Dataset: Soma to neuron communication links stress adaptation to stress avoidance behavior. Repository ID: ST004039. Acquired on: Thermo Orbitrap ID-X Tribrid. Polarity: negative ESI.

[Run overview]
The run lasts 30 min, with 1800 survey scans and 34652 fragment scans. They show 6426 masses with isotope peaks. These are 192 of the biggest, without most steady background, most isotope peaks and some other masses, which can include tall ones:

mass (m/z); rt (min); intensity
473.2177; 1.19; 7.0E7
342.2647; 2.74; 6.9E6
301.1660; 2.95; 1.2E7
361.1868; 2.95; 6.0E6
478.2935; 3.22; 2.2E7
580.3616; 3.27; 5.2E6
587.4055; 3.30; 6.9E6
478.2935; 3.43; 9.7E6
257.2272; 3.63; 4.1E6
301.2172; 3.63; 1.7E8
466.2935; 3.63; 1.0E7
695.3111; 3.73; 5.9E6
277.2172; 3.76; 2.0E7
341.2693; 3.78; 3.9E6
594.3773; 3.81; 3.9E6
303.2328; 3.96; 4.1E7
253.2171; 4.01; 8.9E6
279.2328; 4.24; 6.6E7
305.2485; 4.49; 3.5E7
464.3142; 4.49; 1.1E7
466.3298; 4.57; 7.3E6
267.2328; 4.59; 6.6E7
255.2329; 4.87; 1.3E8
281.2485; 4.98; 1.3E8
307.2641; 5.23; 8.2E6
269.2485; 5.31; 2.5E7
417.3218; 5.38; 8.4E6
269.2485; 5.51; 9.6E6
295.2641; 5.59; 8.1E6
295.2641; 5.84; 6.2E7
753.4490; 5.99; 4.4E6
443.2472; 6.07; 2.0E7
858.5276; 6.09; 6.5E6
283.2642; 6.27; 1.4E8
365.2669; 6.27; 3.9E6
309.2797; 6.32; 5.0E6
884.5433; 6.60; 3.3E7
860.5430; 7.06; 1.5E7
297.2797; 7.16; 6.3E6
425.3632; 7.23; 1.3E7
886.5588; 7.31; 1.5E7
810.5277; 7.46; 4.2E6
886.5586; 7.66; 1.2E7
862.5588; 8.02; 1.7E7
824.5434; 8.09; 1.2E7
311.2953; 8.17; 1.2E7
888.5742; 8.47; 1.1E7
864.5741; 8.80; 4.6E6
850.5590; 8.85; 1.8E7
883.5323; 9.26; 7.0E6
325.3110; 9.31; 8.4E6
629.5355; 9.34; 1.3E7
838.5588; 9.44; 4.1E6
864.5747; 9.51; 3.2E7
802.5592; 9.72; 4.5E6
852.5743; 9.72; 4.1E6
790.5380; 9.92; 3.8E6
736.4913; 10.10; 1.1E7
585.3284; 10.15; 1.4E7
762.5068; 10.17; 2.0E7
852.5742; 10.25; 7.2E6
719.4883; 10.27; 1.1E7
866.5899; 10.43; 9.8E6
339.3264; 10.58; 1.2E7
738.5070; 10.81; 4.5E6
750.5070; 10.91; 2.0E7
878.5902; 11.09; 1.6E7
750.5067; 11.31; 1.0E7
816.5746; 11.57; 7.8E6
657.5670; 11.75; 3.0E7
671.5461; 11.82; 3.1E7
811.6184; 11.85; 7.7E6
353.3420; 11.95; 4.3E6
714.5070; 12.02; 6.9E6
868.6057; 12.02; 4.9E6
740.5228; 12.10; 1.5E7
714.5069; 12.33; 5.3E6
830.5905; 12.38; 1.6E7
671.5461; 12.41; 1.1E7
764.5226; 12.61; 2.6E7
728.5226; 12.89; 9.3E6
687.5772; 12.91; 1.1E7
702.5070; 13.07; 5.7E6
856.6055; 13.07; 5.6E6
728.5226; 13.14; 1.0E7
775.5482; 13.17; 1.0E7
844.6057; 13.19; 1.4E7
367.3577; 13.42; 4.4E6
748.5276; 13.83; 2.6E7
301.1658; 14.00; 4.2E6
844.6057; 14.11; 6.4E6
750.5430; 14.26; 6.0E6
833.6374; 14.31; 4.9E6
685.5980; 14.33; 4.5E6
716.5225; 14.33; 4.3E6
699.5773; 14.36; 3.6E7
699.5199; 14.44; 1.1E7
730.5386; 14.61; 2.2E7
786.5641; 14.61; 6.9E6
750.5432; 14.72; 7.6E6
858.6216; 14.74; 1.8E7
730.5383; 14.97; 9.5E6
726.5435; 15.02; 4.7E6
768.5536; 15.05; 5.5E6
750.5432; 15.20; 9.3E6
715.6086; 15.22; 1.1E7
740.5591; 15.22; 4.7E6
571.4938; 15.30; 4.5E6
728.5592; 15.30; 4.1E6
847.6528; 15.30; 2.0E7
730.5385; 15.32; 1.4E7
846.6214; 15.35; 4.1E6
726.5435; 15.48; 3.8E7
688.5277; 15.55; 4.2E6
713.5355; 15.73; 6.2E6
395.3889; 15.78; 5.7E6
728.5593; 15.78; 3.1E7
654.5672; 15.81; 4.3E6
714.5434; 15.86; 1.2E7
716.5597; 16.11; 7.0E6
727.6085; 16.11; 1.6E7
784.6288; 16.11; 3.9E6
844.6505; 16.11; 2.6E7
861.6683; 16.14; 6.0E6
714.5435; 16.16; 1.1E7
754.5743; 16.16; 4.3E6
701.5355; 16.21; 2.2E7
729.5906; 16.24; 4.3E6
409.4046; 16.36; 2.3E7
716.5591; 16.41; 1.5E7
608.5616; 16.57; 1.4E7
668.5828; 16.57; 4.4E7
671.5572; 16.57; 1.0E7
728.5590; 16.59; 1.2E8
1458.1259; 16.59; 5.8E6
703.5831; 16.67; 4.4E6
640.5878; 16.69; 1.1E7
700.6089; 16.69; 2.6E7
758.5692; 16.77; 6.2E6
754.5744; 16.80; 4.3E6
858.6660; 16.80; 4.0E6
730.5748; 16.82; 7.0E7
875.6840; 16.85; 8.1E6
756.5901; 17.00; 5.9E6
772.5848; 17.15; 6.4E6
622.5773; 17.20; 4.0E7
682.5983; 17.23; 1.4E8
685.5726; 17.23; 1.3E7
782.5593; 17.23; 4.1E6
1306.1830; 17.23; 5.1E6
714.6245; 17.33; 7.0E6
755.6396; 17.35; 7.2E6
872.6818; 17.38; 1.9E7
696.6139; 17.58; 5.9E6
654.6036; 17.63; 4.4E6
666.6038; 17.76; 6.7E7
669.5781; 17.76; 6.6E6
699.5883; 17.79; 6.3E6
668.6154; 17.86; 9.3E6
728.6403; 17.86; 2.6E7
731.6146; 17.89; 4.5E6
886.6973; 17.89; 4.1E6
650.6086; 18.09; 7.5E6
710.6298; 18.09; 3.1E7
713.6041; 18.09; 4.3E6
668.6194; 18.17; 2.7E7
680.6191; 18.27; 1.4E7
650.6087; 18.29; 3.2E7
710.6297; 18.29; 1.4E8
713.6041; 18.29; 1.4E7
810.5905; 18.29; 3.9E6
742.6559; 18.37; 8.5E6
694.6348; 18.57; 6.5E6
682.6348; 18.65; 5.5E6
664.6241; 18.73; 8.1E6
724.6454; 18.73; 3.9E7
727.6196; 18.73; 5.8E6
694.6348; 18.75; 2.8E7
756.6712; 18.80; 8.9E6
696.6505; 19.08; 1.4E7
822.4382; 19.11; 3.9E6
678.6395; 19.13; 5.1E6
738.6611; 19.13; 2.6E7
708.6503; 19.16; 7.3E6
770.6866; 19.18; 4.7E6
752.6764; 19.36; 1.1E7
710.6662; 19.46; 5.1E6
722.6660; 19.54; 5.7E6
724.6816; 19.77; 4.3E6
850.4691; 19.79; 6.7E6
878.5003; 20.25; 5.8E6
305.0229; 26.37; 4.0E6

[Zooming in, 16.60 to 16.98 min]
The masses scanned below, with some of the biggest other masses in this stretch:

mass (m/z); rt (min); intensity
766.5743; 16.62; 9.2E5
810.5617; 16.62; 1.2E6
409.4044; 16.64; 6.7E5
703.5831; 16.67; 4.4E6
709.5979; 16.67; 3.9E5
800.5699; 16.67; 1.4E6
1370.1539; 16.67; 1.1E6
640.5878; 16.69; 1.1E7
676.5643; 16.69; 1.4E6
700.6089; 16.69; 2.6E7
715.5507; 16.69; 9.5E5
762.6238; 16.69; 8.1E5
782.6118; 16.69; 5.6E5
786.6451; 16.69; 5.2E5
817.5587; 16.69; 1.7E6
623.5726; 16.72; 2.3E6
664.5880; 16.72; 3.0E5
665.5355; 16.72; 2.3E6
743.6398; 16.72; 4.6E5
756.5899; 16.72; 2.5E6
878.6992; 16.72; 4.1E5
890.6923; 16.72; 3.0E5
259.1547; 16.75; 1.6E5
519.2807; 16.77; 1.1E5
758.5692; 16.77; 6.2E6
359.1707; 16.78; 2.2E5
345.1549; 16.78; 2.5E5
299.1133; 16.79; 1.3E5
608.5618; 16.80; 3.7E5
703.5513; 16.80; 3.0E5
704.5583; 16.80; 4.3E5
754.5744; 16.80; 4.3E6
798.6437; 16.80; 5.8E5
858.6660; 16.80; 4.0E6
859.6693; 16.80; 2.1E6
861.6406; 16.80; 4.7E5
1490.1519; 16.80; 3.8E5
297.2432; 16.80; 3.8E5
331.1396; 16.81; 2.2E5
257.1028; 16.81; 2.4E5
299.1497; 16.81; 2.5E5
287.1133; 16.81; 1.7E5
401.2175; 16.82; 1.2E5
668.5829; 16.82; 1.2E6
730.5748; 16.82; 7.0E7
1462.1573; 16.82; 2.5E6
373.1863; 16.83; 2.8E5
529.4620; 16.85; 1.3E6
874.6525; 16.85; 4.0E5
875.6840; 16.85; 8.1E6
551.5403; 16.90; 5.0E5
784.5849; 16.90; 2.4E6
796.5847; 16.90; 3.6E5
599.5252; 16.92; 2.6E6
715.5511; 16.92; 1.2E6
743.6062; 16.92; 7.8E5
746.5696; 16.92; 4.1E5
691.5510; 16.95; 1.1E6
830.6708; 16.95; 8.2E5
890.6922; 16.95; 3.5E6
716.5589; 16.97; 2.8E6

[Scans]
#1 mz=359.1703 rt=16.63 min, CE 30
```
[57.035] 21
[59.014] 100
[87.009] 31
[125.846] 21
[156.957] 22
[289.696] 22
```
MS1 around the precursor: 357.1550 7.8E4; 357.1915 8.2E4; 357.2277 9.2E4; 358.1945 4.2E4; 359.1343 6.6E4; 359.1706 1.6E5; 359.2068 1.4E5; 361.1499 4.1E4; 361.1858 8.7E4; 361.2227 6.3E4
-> The ion is C17H27O8-.
Peak formulas, by exact mass:
- 57.035: C3H5O-
- 59.014: C2H3O2-
- 87.009: C3H3O3-

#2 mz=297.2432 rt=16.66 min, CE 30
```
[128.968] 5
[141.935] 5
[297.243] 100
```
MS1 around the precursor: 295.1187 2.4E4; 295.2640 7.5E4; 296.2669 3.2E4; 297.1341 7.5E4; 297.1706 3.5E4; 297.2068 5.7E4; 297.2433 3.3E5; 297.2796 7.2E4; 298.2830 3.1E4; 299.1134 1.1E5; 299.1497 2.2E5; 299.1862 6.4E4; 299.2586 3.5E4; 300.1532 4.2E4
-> Ion formula probably C18H33O3-. A better scan would help confirm this.

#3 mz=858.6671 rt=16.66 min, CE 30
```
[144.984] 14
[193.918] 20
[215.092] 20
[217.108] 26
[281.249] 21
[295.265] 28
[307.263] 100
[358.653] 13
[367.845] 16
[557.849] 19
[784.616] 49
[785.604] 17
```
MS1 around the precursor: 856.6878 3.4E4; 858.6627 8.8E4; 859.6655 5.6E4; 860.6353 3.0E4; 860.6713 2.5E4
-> Ion formula probably C48H92NO11-. A better scan would help confirm this.

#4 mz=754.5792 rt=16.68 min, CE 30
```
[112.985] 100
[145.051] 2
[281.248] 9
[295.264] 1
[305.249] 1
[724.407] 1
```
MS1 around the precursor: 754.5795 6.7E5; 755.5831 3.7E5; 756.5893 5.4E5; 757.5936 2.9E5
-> Probably Cer 39:0;O4, C39H79NO5, as [M+CF3COO]-. Another ion of the same compound would help confirm this.
Peak formulas, by exact mass:
- 112.985: C2F3O2-
- 281.248: C18H33O2-

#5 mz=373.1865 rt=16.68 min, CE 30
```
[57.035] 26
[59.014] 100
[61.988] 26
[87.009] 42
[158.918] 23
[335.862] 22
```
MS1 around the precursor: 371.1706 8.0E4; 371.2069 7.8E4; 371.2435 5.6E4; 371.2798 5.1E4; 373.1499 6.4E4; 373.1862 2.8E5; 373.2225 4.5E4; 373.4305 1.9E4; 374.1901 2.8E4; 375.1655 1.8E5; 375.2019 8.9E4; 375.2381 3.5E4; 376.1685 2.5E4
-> Ion formula probably C18H29O8-. A better scan would help confirm this.
Peak formulas, by exact mass:
- 57.035: C3H5O-
- 59.014: C2H3O2-
- 87.009: C3H3O3-

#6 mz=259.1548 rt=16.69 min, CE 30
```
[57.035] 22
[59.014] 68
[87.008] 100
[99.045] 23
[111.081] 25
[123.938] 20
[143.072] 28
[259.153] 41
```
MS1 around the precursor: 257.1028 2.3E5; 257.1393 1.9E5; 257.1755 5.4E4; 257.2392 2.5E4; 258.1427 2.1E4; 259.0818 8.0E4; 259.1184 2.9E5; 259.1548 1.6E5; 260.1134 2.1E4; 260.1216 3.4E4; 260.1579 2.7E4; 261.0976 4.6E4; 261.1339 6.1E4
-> The ion is C13H23O5-.
Peak formulas, by exact mass:
- 57.035: C3H5O-
- 59.014: C2H3O2-
- 87.008: C3H3O3-
- 99.045: C5H7O2-
- 111.081: C7H11O-
- 259.153: C13H23O5- (precursor)

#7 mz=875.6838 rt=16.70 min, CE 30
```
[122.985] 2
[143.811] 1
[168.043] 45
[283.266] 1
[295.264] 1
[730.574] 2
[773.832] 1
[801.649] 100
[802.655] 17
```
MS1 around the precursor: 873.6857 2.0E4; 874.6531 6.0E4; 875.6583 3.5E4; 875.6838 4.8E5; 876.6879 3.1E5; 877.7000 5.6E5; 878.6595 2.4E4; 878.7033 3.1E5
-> Probably SM 41:1;O3, C46H93N2O7P, as [M+CH3COO]-.
Peak formulas, by exact mass:
- 168.043: C4H11NO4P-
- 801.649: C45H90N2O7P-

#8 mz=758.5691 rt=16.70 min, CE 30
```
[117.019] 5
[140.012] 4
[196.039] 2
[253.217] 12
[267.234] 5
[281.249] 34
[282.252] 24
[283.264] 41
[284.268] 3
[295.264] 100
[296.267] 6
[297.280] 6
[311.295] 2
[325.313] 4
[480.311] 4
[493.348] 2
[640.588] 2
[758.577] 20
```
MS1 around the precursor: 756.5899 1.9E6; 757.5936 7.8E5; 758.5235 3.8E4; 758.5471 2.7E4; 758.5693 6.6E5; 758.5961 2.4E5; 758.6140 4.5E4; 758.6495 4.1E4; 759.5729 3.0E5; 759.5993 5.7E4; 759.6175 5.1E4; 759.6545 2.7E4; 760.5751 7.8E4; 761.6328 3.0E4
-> [M-H]- of PE 18:0_19:1, C42H82NO8P (rule-based lipid annotation).
Peak formulas, by exact mass:
- 117.019: C4H5O4-
- 140.012: C2H7NO4P-
- 253.217: C16H29O2-
- 281.249: C18H33O2-
- 283.264: C18H35O2-
- 295.264: C19H35O2-
- 297.280: C19H37O2-
- 758.577: C42H81NO8P- (precursor)

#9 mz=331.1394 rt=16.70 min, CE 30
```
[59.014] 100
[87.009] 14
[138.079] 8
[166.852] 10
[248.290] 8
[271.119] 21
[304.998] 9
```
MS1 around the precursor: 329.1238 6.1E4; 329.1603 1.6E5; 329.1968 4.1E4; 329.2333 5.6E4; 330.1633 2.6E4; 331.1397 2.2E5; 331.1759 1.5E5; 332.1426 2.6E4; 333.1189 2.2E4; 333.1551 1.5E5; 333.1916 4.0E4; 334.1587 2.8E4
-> The ion is C15H23O8-.
Peak formulas, by exact mass:
- 59.014: C2H3O2-
- 87.009: C3H3O3-
- 271.119: C13H19O6-

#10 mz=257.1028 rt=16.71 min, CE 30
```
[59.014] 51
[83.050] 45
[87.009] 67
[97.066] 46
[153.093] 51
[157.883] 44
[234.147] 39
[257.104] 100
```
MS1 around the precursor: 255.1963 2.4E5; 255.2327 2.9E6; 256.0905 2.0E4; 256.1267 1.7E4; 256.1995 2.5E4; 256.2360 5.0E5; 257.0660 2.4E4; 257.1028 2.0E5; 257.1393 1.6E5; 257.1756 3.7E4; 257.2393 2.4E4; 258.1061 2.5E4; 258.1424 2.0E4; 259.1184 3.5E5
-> The ion is C12H17O6-.
Peak formulas, by exact mass:
- 59.014: C2H3O2-
- 83.050: C5H7O-
- 87.009: C3H3O3-
- 97.066: C6H9O-
- 153.093: C9H13O2-
- 257.104: C12H17O6- (precursor)

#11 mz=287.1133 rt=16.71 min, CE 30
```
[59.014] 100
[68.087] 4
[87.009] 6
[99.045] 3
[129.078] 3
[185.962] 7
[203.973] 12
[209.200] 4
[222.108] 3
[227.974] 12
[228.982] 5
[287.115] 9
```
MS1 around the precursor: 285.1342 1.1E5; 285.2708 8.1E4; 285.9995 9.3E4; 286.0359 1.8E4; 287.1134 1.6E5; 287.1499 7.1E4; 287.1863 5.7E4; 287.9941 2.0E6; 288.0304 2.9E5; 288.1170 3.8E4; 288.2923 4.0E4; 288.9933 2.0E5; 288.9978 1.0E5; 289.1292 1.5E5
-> Ion formula probably C13H19O7-.
Peak formulas, by exact mass:
- 59.014: C2H3O2-
- 87.009: C3H3O3-
- 287.115: C13H19O7- (precursor)

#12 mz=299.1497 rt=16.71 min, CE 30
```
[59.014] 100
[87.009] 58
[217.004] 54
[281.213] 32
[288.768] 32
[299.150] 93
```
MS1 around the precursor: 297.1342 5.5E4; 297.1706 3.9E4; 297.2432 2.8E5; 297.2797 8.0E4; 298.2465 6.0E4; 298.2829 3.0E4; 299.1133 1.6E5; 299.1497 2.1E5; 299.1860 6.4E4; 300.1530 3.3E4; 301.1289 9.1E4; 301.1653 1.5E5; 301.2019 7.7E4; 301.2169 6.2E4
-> Ion formula probably C15H23O6-. A better scan would help confirm this. The spectrum may be mixed.
Peak formulas, by exact mass:
- 59.014: C2H3O2-
- 87.009: C3H3O3-
- 299.150: C15H23O6- (precursor)

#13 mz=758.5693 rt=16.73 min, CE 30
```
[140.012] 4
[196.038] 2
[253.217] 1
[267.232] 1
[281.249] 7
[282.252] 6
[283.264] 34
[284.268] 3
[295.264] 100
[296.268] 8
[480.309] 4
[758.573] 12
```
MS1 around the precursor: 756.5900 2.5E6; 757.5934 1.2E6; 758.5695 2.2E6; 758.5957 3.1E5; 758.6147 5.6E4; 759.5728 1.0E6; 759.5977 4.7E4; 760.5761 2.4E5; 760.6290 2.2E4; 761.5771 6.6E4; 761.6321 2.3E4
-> PE 18:0_19:1, C42H82NO8P, [M-H]-; phosphatidylethanolamine by its class-specific fragments.
Peak formulas, by exact mass:
- 281.249: C18H33O2-
- 283.264: C18H35O2-
- 295.264: C19H35O2-
- 758.573: C42H81NO8P- (precursor)

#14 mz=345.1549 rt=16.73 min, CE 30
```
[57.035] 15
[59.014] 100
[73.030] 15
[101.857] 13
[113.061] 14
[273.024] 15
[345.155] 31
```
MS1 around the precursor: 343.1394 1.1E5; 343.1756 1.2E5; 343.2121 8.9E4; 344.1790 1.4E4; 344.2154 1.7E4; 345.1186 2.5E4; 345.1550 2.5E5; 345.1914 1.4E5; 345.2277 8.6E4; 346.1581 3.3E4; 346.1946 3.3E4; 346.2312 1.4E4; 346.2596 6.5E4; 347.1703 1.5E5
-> The ion is C16H25O8-.
Peak formulas, by exact mass:
- 57.035: C3H5O-
- 59.014: C2H3O2-
- 73.030: C3H5O2-
- 113.061: C6H9O2-
- 345.155: C16H25O8- (precursor)

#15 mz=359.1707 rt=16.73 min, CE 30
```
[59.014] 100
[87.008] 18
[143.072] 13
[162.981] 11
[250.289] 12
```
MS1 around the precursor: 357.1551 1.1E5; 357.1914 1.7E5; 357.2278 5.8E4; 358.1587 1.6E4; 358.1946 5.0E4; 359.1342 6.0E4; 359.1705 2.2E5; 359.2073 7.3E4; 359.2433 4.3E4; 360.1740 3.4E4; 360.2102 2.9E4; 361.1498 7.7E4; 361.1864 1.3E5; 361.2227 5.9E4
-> The ion is C17H27O8-.
Peak formulas, by exact mass:
- 59.014: C2H3O2-
- 87.008: C3H3O3-
- 143.072: C7H11O3-

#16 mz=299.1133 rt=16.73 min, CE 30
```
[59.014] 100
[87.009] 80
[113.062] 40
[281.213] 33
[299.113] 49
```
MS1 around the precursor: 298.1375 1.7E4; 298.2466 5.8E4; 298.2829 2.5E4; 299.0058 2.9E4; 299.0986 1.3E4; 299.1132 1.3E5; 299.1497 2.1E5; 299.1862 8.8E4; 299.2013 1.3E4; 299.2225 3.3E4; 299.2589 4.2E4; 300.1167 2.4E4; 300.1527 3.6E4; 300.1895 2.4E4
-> The ion is C14H19O7-.
Peak formulas, by exact mass:
- 59.014: C2H3O2-
- 87.009: C3H3O3-
- 113.062: C6H9O2-
- 299.113: C14H19O7- (precursor)

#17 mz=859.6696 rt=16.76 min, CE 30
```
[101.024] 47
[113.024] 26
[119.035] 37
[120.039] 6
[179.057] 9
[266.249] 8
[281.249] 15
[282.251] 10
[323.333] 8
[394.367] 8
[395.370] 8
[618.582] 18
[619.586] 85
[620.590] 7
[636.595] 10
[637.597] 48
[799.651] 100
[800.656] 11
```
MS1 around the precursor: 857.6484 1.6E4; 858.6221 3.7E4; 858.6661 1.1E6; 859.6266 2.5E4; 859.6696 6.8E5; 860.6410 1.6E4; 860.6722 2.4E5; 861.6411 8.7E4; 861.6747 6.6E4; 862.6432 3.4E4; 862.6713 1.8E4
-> The ion is C48H92NO11-. The selected precursor is its M+1 isotope peak.

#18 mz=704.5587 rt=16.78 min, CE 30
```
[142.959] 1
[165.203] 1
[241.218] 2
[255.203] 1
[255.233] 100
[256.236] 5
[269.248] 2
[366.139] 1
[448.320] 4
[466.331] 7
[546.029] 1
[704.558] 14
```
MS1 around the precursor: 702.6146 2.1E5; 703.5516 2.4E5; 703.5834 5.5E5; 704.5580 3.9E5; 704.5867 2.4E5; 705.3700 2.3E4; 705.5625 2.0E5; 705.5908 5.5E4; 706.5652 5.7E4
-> The ion is C39H79NO7P-. Likely class: Glycerophospholipids.
Peak formulas, by exact mass:
- 255.233: C16H31O2-
- 448.320: C23H47NO5P-
- 466.331: C23H49NO6P-
- 704.558: C39H79NO7P- (precursor)

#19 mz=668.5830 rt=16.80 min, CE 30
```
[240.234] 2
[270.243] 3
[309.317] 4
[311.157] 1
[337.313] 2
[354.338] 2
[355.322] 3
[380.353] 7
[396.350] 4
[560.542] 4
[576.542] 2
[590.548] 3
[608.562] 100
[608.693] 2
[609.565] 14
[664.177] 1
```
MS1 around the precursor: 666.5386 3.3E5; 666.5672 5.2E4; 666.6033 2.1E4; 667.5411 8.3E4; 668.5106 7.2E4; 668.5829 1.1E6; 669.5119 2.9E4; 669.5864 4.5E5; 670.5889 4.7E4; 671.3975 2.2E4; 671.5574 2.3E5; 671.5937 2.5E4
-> The ion is C40H78NO6-.
Peak formulas, by exact mass:
- 309.317: C21H41O-
- 380.353: C24H46NO2-
- 560.542: C37H70NO2-
- 608.562: C38H74NO4-

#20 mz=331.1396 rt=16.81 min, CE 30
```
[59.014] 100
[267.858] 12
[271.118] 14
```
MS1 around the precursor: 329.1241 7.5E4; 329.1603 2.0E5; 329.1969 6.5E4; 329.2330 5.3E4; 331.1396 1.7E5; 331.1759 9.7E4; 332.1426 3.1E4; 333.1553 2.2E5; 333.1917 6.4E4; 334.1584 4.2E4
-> The ion is C15H23O8-.
Peak formulas, by exact mass:
- 59.014: C2H3O2-
- 271.118: C13H19O6-

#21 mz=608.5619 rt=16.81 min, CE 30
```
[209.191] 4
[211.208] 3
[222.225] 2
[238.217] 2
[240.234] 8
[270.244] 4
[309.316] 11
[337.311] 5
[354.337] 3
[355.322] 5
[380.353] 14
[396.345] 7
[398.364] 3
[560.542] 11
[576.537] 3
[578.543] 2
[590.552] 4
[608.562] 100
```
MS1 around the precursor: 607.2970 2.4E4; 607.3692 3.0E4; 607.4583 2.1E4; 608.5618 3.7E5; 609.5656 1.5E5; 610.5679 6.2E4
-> Appears at about the same time as scan 19, which has this ion among its fragments, so it may be a piece broken off in the ion source. From this scan alone: The ion is C38H74NO4-.
Peak formulas, by exact mass:
- 209.191: C14H25O-
- 238.217: C15H28NO-
- 240.234: C15H30NO-
- 270.244: C16H32NO2-
- 309.316: C21H41O-
- 337.311: C22H41O2-
- 354.337: C22H44NO2-
- 355.322: C22H43O3-
- 380.353: C24H46NO2-
- 398.364: C24H48NO3-
- 560.542: C37H70NO2-
- 576.537: C37H70NO3-
- 590.552: C38H72NO3-
- 608.562: C38H74NO4- (precursor)

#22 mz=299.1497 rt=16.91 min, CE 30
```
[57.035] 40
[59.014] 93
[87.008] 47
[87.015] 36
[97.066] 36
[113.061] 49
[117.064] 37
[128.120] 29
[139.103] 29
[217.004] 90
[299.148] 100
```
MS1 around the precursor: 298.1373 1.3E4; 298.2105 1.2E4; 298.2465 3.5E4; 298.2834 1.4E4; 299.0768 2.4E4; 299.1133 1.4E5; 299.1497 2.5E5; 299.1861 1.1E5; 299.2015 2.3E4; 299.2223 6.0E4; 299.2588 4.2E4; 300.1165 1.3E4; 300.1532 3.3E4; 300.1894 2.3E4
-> Ion formula probably C15H23O6-. A better scan would help confirm this. The spectrum may be mixed.
Peak formulas, by exact mass:
- 57.035: C3H5O-
- 59.014: C2H3O2-
- 87.008: C3H3O3-
- 97.066: C6H9O-
- 113.061: C6H9O2-
- 299.148: C15H23O6- (precursor)

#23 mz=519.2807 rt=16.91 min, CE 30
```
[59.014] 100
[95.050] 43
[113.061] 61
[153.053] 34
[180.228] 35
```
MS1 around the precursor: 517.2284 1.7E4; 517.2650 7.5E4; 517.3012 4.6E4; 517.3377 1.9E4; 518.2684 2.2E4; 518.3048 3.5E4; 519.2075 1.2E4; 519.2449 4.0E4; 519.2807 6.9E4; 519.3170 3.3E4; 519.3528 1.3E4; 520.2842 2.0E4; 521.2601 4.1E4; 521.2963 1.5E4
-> Ion formula probably C25H43O11-. A better scan would help confirm this. The spectrum may be mixed.
Peak formulas, by exact mass:
- 59.014: C2H3O2-
- 95.050: C6H7O-
- 113.061: C6H9O2-

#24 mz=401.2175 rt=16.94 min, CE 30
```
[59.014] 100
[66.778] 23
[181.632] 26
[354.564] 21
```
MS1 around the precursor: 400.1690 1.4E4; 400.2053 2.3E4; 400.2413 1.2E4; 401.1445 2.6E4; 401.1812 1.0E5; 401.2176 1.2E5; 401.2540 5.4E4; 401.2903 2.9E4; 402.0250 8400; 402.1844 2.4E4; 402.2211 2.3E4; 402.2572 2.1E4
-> The ion is C20H33O8-. A better scan would help confirm this. The spectrum may be mixed.
Peak formulas, by exact mass:
- 59.014: C2H3O2-

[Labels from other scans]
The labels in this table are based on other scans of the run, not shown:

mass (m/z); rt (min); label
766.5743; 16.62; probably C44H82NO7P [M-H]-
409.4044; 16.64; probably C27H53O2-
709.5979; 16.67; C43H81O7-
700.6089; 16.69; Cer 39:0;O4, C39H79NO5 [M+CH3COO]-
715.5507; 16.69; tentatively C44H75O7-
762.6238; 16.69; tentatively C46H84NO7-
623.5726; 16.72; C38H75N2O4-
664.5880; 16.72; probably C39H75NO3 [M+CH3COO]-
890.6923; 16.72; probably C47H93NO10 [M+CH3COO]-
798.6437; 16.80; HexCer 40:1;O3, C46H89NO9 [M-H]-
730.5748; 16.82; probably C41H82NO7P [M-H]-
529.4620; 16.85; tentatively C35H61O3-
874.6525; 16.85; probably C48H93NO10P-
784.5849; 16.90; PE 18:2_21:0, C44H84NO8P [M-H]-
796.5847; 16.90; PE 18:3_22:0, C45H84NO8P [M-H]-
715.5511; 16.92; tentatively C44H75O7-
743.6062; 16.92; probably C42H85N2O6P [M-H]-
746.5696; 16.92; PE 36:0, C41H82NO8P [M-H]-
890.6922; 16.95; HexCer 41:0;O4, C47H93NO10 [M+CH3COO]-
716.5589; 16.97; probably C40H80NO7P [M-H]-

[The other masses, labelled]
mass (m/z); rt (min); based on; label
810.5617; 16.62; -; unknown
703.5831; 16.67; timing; probably [M+NO3]- of the molecule that gives 700.6089 (Cer 39:0;O4)
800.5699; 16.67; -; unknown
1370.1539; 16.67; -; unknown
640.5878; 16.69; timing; probably [M-H]- of the molecule that gives 700.6089 (Cer 39:0;O4)
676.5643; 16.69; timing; probably [M+Cl]- of the molecule that gives 700.6089 (Cer 39:0;O4)
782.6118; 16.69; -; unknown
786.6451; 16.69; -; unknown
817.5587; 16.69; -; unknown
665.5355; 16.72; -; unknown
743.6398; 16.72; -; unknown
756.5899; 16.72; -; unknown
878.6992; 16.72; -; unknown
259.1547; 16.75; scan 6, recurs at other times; C13H23O5- (perhaps background, or a peak's tail)
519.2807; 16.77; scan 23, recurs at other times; tentatively C25H43O11- (the spectrum may be mixed) (perhaps background, or a peak's tail)
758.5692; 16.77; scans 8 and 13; PE 18:0_19:1, C42H82NO8P [M-H]-
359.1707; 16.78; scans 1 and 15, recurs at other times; C17H27O8- (perhaps background, or a peak's tail)
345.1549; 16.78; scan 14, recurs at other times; C16H25O8- (perhaps background, or a peak's tail)
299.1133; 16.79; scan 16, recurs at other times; C14H19O7- (perhaps background, or a peak's tail)
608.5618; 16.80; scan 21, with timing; C38H74NO4-, probably an in-source fragment of the molecule that gives 668.5829 (C40H78NO6-)
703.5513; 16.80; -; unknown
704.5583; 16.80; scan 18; C39H79NO7P-
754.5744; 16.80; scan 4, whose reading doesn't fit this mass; unknown
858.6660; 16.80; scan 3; tentatively C48H92NO11-
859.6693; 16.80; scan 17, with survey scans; probably an isotope peak of 858.6660
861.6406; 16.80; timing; probably [M+NO3]- of the molecule that gives 798.6437 (HexCer 40:1;O3)
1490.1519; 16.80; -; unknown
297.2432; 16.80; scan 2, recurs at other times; tentatively C18H33O3- (perhaps background, or a peak's tail)
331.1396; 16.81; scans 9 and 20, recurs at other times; C15H23O8- (perhaps background, or a peak's tail)
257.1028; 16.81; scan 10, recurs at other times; C12H17O6- (perhaps background, or a peak's tail)
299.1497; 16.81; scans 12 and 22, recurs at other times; tentatively C15H23O6- (the spectrum may be mixed) (perhaps background, or a peak's tail)
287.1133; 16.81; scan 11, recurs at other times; tentatively C13H19O7- (perhaps background, or a peak's tail)
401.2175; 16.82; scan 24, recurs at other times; probably C20H33O8- (the spectrum may be mixed) (perhaps background, or a peak's tail)
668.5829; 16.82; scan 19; C40H78NO6-
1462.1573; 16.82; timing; probably [2M-H]- of the molecule that gives 730.5748 (C41H82NO7P)
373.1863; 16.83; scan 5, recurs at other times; tentatively C18H29O8- (perhaps background, or a peak's tail)
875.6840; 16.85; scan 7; likely SM 41:1;O3, C46H93N2O7P [M+CH3COO]-
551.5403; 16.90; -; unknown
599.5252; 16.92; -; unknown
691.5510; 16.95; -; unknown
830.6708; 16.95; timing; probably [M-H]- of the molecule that gives 890.6922 (HexCer 41:0;O4)

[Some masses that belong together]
- At 16.69 min, 4 masses probably come from one molecule, Cer 39:0;O4 (C39H79NO5): 700.6089 [M+CH3COO]-, 640.5878 [M-H]-, 676.5643 [M+Cl]- and 703.5831 [M+NO3]-.
- At 16.80 min, 2 masses probably come from one molecule, HexCer 40:1;O3 (C46H89NO9): 798.6437 [M-H]- and 861.6406 [M+NO3]-.
- At 16.82 min, 2 masses probably come from one molecule, C41H82NO7P: 730.5748 [M-H]- and 1462.1573 [2M-H]-.
- At 16.95 min, 2 masses probably come from one molecule, HexCer 41:0;O4 (C47H93NO10): 890.6922 [M+CH3COO]- and 830.6708 [M-H]-.